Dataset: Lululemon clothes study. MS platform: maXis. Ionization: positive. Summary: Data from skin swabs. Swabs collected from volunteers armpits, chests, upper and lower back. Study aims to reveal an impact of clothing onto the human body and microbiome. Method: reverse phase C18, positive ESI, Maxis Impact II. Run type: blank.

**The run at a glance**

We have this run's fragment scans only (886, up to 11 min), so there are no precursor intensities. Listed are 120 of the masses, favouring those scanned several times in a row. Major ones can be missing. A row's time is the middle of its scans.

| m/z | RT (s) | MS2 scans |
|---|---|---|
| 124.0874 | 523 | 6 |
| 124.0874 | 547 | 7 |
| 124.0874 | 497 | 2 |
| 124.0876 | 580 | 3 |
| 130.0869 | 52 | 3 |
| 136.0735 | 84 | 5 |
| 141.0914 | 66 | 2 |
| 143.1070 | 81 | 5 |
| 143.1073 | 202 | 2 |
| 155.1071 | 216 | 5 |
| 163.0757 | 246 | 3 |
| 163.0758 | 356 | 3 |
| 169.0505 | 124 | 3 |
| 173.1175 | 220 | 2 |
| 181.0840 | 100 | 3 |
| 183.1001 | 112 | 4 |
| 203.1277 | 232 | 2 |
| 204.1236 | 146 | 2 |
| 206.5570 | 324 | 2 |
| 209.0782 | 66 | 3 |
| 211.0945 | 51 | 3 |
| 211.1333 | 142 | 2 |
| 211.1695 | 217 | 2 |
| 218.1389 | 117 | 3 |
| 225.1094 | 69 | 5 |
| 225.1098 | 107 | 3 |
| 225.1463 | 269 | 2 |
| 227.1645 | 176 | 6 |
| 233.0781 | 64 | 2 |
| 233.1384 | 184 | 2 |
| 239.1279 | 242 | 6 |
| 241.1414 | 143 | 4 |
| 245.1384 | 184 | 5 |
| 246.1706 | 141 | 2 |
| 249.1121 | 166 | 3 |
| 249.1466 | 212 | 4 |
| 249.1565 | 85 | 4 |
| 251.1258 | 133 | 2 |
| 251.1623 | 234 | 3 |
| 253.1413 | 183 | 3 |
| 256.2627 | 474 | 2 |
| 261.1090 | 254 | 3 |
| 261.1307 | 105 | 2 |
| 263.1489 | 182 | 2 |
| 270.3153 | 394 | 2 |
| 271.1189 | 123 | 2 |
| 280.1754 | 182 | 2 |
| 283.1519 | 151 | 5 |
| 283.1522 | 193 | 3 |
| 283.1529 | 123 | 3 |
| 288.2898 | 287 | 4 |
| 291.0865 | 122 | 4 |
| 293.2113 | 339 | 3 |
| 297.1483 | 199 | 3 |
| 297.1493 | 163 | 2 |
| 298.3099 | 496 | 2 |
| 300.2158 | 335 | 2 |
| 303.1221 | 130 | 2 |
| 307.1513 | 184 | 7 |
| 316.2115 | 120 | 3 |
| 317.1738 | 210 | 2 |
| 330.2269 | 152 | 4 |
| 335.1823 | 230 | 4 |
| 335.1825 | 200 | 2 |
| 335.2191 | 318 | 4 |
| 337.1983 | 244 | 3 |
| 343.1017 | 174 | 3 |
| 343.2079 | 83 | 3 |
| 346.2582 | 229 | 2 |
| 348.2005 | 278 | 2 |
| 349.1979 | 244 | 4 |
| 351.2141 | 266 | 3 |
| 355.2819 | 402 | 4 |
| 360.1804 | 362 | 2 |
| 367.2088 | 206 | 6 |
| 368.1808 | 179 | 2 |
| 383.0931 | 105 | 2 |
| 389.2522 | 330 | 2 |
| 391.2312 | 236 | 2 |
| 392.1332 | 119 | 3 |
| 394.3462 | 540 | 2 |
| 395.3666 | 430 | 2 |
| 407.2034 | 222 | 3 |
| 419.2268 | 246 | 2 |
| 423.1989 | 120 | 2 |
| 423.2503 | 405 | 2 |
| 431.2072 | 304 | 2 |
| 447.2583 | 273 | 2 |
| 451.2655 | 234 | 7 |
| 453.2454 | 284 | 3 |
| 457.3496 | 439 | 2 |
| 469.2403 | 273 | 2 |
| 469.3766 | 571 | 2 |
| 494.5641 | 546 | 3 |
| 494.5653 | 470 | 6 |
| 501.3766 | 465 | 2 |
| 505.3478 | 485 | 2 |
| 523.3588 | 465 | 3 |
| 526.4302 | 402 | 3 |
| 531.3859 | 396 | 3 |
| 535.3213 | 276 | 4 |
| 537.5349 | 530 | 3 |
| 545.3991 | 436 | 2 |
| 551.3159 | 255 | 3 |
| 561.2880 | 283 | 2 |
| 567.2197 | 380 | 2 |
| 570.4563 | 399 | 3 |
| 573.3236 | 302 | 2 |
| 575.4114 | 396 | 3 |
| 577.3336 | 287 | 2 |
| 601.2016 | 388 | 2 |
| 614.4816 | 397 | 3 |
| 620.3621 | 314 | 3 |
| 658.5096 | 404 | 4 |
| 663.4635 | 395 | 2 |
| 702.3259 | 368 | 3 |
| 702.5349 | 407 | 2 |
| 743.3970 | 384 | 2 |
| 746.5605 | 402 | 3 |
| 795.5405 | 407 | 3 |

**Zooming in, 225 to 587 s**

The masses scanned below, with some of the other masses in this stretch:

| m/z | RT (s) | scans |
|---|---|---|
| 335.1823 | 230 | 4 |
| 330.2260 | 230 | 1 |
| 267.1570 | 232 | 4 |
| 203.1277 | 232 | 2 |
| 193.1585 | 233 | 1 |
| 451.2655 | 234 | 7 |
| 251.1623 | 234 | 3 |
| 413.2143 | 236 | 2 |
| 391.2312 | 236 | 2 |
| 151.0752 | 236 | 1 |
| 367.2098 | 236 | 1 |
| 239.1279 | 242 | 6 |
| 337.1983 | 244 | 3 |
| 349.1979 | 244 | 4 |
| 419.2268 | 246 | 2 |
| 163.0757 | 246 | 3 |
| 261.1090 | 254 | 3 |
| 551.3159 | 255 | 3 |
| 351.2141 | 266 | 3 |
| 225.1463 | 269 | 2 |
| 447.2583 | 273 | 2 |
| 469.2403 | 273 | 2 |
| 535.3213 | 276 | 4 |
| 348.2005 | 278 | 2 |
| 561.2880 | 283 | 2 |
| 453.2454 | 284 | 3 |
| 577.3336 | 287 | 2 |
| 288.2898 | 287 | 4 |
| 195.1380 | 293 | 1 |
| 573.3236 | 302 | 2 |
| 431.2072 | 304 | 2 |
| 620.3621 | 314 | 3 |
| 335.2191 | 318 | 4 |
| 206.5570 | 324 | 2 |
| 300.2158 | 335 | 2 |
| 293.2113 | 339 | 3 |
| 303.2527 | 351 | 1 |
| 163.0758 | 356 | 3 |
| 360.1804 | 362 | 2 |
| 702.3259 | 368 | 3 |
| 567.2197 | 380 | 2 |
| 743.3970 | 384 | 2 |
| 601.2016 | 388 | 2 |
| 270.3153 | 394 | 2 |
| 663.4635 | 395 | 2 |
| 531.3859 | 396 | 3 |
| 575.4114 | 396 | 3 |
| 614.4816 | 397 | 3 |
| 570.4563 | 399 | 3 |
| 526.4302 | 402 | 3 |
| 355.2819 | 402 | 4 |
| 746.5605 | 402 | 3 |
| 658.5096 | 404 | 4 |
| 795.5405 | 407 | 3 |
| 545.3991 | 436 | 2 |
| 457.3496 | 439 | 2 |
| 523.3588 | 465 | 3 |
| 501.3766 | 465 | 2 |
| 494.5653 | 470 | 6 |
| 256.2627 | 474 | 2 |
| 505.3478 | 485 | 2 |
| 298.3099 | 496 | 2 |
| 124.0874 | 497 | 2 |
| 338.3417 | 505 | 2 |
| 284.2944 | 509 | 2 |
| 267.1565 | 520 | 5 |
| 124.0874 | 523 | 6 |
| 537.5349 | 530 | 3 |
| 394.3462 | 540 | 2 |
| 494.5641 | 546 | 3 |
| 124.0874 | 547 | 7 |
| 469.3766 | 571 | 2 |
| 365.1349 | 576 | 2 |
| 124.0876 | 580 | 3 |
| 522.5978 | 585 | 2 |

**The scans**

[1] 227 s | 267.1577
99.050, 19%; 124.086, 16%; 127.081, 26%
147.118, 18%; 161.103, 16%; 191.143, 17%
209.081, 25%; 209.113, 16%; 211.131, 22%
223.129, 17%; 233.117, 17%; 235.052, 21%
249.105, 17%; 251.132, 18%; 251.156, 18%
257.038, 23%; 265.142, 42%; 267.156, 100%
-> The ion is C15H23O4+. A better scan would help confirm this. Some main peaks are unassigned, so the spectrum may be mixed.

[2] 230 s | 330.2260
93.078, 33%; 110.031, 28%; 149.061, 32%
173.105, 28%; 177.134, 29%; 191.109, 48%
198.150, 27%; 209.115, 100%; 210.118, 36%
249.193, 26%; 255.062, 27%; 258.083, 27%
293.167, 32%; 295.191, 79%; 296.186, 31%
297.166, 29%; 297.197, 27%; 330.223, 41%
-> Best ion formula, uncertain: C17H32NO5+. A better scan would help confirm this. Some main peaks are unassigned, so the spectrum may be mixed.

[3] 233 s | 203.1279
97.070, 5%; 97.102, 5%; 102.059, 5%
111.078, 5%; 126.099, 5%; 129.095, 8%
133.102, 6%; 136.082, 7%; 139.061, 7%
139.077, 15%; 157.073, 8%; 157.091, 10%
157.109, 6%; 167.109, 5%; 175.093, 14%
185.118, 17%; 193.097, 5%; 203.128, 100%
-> Best ion formula, uncertain: C10H19O4+.

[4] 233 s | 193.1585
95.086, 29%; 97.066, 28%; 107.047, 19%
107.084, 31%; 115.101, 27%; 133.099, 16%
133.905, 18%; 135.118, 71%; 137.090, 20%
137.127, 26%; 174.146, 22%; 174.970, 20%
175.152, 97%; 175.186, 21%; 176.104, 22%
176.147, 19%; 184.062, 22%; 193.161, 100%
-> Ion C13H21O+, likely [M+H]+ of C13H20O; structure open.

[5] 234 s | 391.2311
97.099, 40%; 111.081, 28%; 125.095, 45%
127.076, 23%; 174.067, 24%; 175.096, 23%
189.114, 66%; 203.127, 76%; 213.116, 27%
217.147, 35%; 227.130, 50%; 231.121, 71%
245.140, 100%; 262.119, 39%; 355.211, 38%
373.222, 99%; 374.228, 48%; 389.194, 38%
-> Best ion formula, uncertain: C19H35O8+.
Annotated peaks:
  111.081: C7H11O+
  125.095: C8H13O+
  127.076: C7H11O2+
  175.096: C8H15O4+
  189.114: C9H17O4+
  203.127: C10H19O4+ (C9H16O4 lost)
  227.130: C12H19O4+ (C7H16O4 lost)
  231.121: C11H19O5+ (C8H16O3 lost)
  245.140: C12H21O5+ (C7H14O3 lost)
  355.211: C19H31O6+ (2 H2O lost)
  373.222: C19H33O7+ (H2O lost)

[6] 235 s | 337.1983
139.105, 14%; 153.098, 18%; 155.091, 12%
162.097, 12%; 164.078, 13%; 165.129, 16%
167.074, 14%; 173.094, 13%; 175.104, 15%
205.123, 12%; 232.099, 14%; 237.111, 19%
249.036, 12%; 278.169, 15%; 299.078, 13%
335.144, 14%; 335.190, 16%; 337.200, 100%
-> Best ion formula, uncertain: C15H25N6O3+. A better scan would help confirm this.

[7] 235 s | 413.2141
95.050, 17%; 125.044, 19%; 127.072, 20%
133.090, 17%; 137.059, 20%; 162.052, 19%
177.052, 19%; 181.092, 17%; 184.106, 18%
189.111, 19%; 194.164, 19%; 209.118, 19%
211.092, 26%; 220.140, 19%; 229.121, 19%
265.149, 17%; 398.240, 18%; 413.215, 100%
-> Best ion formula, uncertain: C19H34NaO8+.
Annotated peaks:
  95.050: C6H7O+
  125.044: C3H9O5+
  127.072: C5H12NaO2+
  137.059: C8H9O2+
  177.052: C8H10NaO3+
  189.111: C9H17O4+
  209.118: C12H17O3+
  211.092: C9H16NaO4+
  413.215: precursor

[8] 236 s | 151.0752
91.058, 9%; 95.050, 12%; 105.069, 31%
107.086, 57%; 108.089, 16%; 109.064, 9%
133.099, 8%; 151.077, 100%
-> Ion C9H11O2+, likely [M+H]+ of C9H10O2; structure open. Likely class: Benzene and substituted derivatives.
Possible structures for C9H10O2 [M+H]+ (probability):
  3,4-Dimethylbenzoic acid, Cc1ccc(C(=O)O)cc1C 0.09
  3,5-dimethylbenzoic acid, Cc1cc(C)cc(C(=O)O)c1 0.07
  2,4-dimethylbenzoic acid, Cc1ccc(C(=O)O)c(C)c1 0.03
  none of these 0.81
Annotated peaks:
  95.050: C6H7O+ (C3H4O lost)
  105.069: C8H9+ (CH2O2 lost)
  107.086: C8H11+ (CO2 lost)
  109.064: C7H9O+ (C2H2O lost)
  151.077: precursor

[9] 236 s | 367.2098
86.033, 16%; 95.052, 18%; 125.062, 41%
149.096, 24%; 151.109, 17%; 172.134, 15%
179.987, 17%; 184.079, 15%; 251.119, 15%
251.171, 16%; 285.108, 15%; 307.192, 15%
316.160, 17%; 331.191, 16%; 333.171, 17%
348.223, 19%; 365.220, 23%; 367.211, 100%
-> Best ion formula, uncertain: C18H32NaO6+. This spectrum alone may not be enough to confirm it.

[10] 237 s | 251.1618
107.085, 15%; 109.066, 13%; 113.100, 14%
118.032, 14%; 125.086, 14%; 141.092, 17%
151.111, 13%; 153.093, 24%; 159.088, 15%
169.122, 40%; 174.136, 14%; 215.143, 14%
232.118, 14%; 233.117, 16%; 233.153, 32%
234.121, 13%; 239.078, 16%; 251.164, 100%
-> The ion is C15H23O3+. A better scan would help confirm this.

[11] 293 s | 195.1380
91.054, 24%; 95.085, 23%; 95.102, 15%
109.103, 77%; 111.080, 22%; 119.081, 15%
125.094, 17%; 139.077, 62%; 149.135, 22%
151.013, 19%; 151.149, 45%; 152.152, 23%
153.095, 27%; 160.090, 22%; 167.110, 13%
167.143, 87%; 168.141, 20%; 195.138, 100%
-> The ion is C12H19O2+.
Annotated peaks:
  91.054: C7H7+ (C5H12O2 lost)
  95.085: C7H11+ (C5H8O2 lost)
  109.103: C8H13+ (C4H6O2 lost)
  111.080: C7H11O+ (C5H8O lost)
  139.077: C8H11O2+ (C4H8 lost)
  151.149: C11H19+ (CO2 lost)
  167.143: C11H19O+ (CO lost)
  195.138: precursor

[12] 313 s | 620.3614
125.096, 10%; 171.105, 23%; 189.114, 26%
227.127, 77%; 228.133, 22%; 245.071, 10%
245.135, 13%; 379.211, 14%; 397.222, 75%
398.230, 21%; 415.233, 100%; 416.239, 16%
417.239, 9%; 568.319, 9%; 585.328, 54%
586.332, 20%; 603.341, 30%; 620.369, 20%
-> The ion is C30H54NO12+.
Annotated peaks:
  125.096: C8H13O+
  189.114: C9H17O4+
  227.127: C12H19O4+
  245.135: C19H17+
  397.222: C21H33O7+
  415.233: C21H35O8+
  585.328: C30H49O11+ (H2O + NH3 lost)
  603.341: C30H51O12+ (NH3 lost)
  620.369: precursor

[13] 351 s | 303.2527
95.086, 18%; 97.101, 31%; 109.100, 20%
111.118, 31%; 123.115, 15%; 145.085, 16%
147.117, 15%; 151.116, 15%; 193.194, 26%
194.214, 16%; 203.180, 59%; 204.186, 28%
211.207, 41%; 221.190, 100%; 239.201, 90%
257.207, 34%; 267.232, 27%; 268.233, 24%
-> Best ion formula, uncertain: C17H35O4+.
Annotated peaks:
  95.086: C7H11+
  97.101: C7H13+
  109.100: C8H13+
  111.118: C8H15+ (C9H20O4 lost)
  123.115: C9H15+
  145.085: C7H13O3+ (C10H22O lost)
  147.117: C11H15+
  193.194: C14H25+
  203.180: C15H23+
  211.207: C14H27O+ (C3H8O3 lost)
  221.190: C15H25O+
  239.201: C15H27O2+
  267.232: C17H31O2+ (2 H2O lost)

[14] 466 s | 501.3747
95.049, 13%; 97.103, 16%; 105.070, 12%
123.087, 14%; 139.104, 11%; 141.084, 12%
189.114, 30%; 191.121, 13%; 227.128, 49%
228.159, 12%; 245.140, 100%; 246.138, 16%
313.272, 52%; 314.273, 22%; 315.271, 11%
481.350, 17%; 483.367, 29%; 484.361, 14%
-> The ion is C28H53O7+. This ion alone may not settle the call.
Annotated peaks:
  95.049: C6H7O+
  97.103: C7H13+
  105.070: C8H9+
  189.114: C9H17O4+
  227.128: C12H19O4+
  245.140: C12H21O5+
  313.272: C19H37O3+ (C9H16O4 lost)
  483.367: C28H51O6+ (H2O lost)

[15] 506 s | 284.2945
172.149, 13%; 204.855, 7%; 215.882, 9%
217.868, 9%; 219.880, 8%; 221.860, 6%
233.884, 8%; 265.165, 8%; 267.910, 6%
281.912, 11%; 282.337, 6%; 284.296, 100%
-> Best ion formula, uncertain: C18H38NO+.

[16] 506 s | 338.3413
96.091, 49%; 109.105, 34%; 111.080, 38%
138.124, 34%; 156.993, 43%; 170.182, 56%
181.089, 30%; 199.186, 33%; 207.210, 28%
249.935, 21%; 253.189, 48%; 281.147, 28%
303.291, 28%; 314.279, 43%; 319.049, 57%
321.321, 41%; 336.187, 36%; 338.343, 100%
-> Best ion formula, uncertain: C22H44NO+. A better scan would help confirm this.

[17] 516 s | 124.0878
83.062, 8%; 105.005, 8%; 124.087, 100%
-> The ion is C6H10N3+. A better scan would help confirm this.

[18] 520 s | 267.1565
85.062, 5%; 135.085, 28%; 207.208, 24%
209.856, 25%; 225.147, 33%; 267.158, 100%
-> Best ion formula, uncertain: C15H23O4+. A better scan would help confirm this.

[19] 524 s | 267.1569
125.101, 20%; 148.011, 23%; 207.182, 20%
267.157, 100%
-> The ion is C13H24NaO4+. A better scan would help confirm this.

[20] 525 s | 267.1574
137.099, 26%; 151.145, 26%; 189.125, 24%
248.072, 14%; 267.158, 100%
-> Best ion formula, uncertain: C15H23O4+. A better scan would help confirm this.

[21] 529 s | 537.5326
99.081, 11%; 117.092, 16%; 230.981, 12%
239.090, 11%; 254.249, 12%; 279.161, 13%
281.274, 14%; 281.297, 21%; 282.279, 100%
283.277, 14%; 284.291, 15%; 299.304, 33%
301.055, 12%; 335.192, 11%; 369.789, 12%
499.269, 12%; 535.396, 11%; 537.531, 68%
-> Tentatively N-[2-(hexadecanoylamino)ethyl]hexadecanamide, CCCCCCCCCCCCCCCC(=O)NCCNC(=O)CCCCCCCCCCCCCCC or a related isomer (C34H68N2O2, [M+H]+). Likely class: Fatty Acyls. A better scan would help confirm this.
Annotated peaks:
  99.081: C6H11O+
  117.092: C6H13O2+
  254.249: C16H32NO+
  281.297: C18H37N2+
  282.279: C18H36NO+
  283.277: C17H35N2O+
  299.304: C18H39N2O+
  537.531: precursor

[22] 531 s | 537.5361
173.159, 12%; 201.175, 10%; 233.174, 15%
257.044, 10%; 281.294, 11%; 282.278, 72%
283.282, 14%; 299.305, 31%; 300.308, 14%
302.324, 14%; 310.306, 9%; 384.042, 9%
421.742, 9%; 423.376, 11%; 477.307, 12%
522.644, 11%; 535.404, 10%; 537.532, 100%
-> Best ion formula, uncertain: C34H69N2O2+.

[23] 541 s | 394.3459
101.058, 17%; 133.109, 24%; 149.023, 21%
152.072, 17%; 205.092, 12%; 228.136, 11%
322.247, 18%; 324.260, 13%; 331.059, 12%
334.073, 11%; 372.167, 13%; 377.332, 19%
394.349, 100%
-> Best ion formula, uncertain: C28H44N+. A better scan would help confirm this. Some main peaks are unassigned, so the spectrum may be mixed.

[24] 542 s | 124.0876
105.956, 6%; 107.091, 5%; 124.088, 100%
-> Best ion formula, uncertain: C6H10N3+. A better scan would help confirm this.

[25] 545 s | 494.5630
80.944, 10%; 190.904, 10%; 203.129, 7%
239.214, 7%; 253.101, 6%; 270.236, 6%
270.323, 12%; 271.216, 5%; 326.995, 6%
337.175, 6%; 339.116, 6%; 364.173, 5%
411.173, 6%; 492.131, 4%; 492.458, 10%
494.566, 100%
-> Best ion formula, uncertain: C34H72N+. A better scan would help confirm this.

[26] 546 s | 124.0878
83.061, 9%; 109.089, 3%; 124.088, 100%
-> The ion is C6H10N3+. Likely class: Diazines. A better scan would help confirm this.
Annotated peaks:
  83.061: C4H7N2+ (C2H3N lost)
  124.088: precursor

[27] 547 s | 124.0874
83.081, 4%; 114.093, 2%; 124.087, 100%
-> Best ion formula, uncertain: C6H10N3+. A better scan would help confirm this.

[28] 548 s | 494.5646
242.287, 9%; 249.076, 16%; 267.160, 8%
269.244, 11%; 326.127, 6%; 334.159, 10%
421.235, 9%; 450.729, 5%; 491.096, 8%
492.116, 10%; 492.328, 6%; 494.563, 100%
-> Best ion formula, uncertain: C34H72N+. A better scan would help confirm this.

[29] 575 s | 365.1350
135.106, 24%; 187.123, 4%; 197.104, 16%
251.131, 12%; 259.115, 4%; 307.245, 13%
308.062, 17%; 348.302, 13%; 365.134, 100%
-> Best ion formula, uncertain: C20H22NaO5+. This ion alone may not settle the call.

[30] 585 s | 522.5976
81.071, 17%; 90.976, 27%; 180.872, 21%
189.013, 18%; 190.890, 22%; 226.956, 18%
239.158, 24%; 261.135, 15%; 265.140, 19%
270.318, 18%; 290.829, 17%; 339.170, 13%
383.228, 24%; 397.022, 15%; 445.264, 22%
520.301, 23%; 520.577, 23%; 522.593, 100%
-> Best ion formula, uncertain: C36H76N+. A better scan would help confirm this. Some main peaks are unassigned, so the spectrum may be mixed.

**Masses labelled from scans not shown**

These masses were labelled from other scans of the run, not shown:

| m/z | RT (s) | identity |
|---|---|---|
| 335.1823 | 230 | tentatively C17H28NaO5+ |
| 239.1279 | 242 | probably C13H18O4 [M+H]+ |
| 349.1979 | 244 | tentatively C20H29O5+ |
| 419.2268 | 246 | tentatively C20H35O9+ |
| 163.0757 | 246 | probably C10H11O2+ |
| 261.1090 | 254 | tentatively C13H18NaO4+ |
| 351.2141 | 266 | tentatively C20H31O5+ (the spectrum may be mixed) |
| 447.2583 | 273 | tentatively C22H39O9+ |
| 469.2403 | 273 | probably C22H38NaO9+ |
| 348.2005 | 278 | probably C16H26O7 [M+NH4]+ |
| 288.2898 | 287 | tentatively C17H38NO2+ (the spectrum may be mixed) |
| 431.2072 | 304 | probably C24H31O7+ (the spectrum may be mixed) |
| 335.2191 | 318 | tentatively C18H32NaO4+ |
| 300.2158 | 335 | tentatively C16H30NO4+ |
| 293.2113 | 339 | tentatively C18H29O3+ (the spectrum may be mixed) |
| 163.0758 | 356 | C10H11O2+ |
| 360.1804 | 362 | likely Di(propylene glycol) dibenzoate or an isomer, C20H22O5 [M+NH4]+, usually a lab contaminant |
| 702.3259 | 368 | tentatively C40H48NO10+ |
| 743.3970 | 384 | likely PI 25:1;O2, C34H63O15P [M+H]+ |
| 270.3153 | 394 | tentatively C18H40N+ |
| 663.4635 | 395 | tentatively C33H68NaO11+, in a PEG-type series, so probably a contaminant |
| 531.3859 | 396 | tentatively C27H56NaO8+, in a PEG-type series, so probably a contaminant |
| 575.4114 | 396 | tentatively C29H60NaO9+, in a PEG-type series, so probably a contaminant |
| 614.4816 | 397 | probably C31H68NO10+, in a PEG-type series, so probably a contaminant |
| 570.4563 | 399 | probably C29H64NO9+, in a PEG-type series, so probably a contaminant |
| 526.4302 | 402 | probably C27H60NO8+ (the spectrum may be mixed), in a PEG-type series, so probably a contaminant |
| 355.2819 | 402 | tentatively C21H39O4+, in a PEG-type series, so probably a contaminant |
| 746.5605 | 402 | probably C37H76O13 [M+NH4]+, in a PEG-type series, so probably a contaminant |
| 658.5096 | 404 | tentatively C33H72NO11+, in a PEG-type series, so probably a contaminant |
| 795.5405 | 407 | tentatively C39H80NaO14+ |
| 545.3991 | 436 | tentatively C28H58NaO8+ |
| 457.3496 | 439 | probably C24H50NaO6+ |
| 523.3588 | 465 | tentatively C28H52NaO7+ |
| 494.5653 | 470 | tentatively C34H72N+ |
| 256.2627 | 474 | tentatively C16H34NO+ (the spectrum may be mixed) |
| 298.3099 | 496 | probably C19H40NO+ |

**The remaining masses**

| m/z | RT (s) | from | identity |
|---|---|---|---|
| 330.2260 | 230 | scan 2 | tentatively C17H32NO5+ (the spectrum may be mixed) |
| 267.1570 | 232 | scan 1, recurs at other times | probably C15H23O4+ (the spectrum may be mixed) (perhaps background, or a peak's tail) |
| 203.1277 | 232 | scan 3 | tentatively C10H19O4+ |
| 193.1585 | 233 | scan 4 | probably C13H20O [M+H]+ |
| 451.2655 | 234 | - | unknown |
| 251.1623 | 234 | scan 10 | probably C15H23O3+ |
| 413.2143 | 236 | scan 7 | tentatively C19H34NaO8+ |
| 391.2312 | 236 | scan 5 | tentatively C19H35O8+ |
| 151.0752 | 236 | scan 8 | probably C9H10O2 [M+H]+ |
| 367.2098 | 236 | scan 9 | tentatively C18H32NaO6+ |
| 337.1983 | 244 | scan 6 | tentatively C15H25N6O3+ |
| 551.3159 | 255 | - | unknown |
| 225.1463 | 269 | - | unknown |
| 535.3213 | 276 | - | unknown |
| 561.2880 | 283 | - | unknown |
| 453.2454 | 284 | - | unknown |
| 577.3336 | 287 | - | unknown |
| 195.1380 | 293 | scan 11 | C12H19O2+ |
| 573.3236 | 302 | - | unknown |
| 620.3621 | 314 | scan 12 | C30H54NO12+ |
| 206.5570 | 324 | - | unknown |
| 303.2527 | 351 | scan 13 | tentatively C17H35O4+ |
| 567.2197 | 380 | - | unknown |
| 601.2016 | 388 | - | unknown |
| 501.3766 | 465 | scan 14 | probably C28H53O7+ |
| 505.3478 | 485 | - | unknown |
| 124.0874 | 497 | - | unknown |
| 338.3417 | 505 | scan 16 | tentatively C22H44NO+ |
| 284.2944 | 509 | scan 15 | tentatively C18H38NO+ |
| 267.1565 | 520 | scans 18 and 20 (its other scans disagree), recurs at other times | tentatively C15H23O4+ (perhaps background, or a peak's tail) |
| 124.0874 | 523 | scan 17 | probably C6H10N3+ |
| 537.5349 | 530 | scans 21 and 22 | tentatively N-[2-(hexadecanoylamino)ethyl]hexadecanamide or an isomer, C34H68N2O2 [M+H]+, usually a lab contaminant |
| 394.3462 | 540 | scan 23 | tentatively C28H44N+ (the spectrum may be mixed) |
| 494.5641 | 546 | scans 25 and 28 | tentatively C34H72N+ |
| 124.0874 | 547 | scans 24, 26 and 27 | tentatively C6H10N3+ |
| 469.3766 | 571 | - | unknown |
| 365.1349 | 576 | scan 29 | tentatively C20H22NaO5+ |
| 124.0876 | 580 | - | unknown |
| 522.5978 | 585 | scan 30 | tentatively C36H76N+ (the spectrum may be mixed) |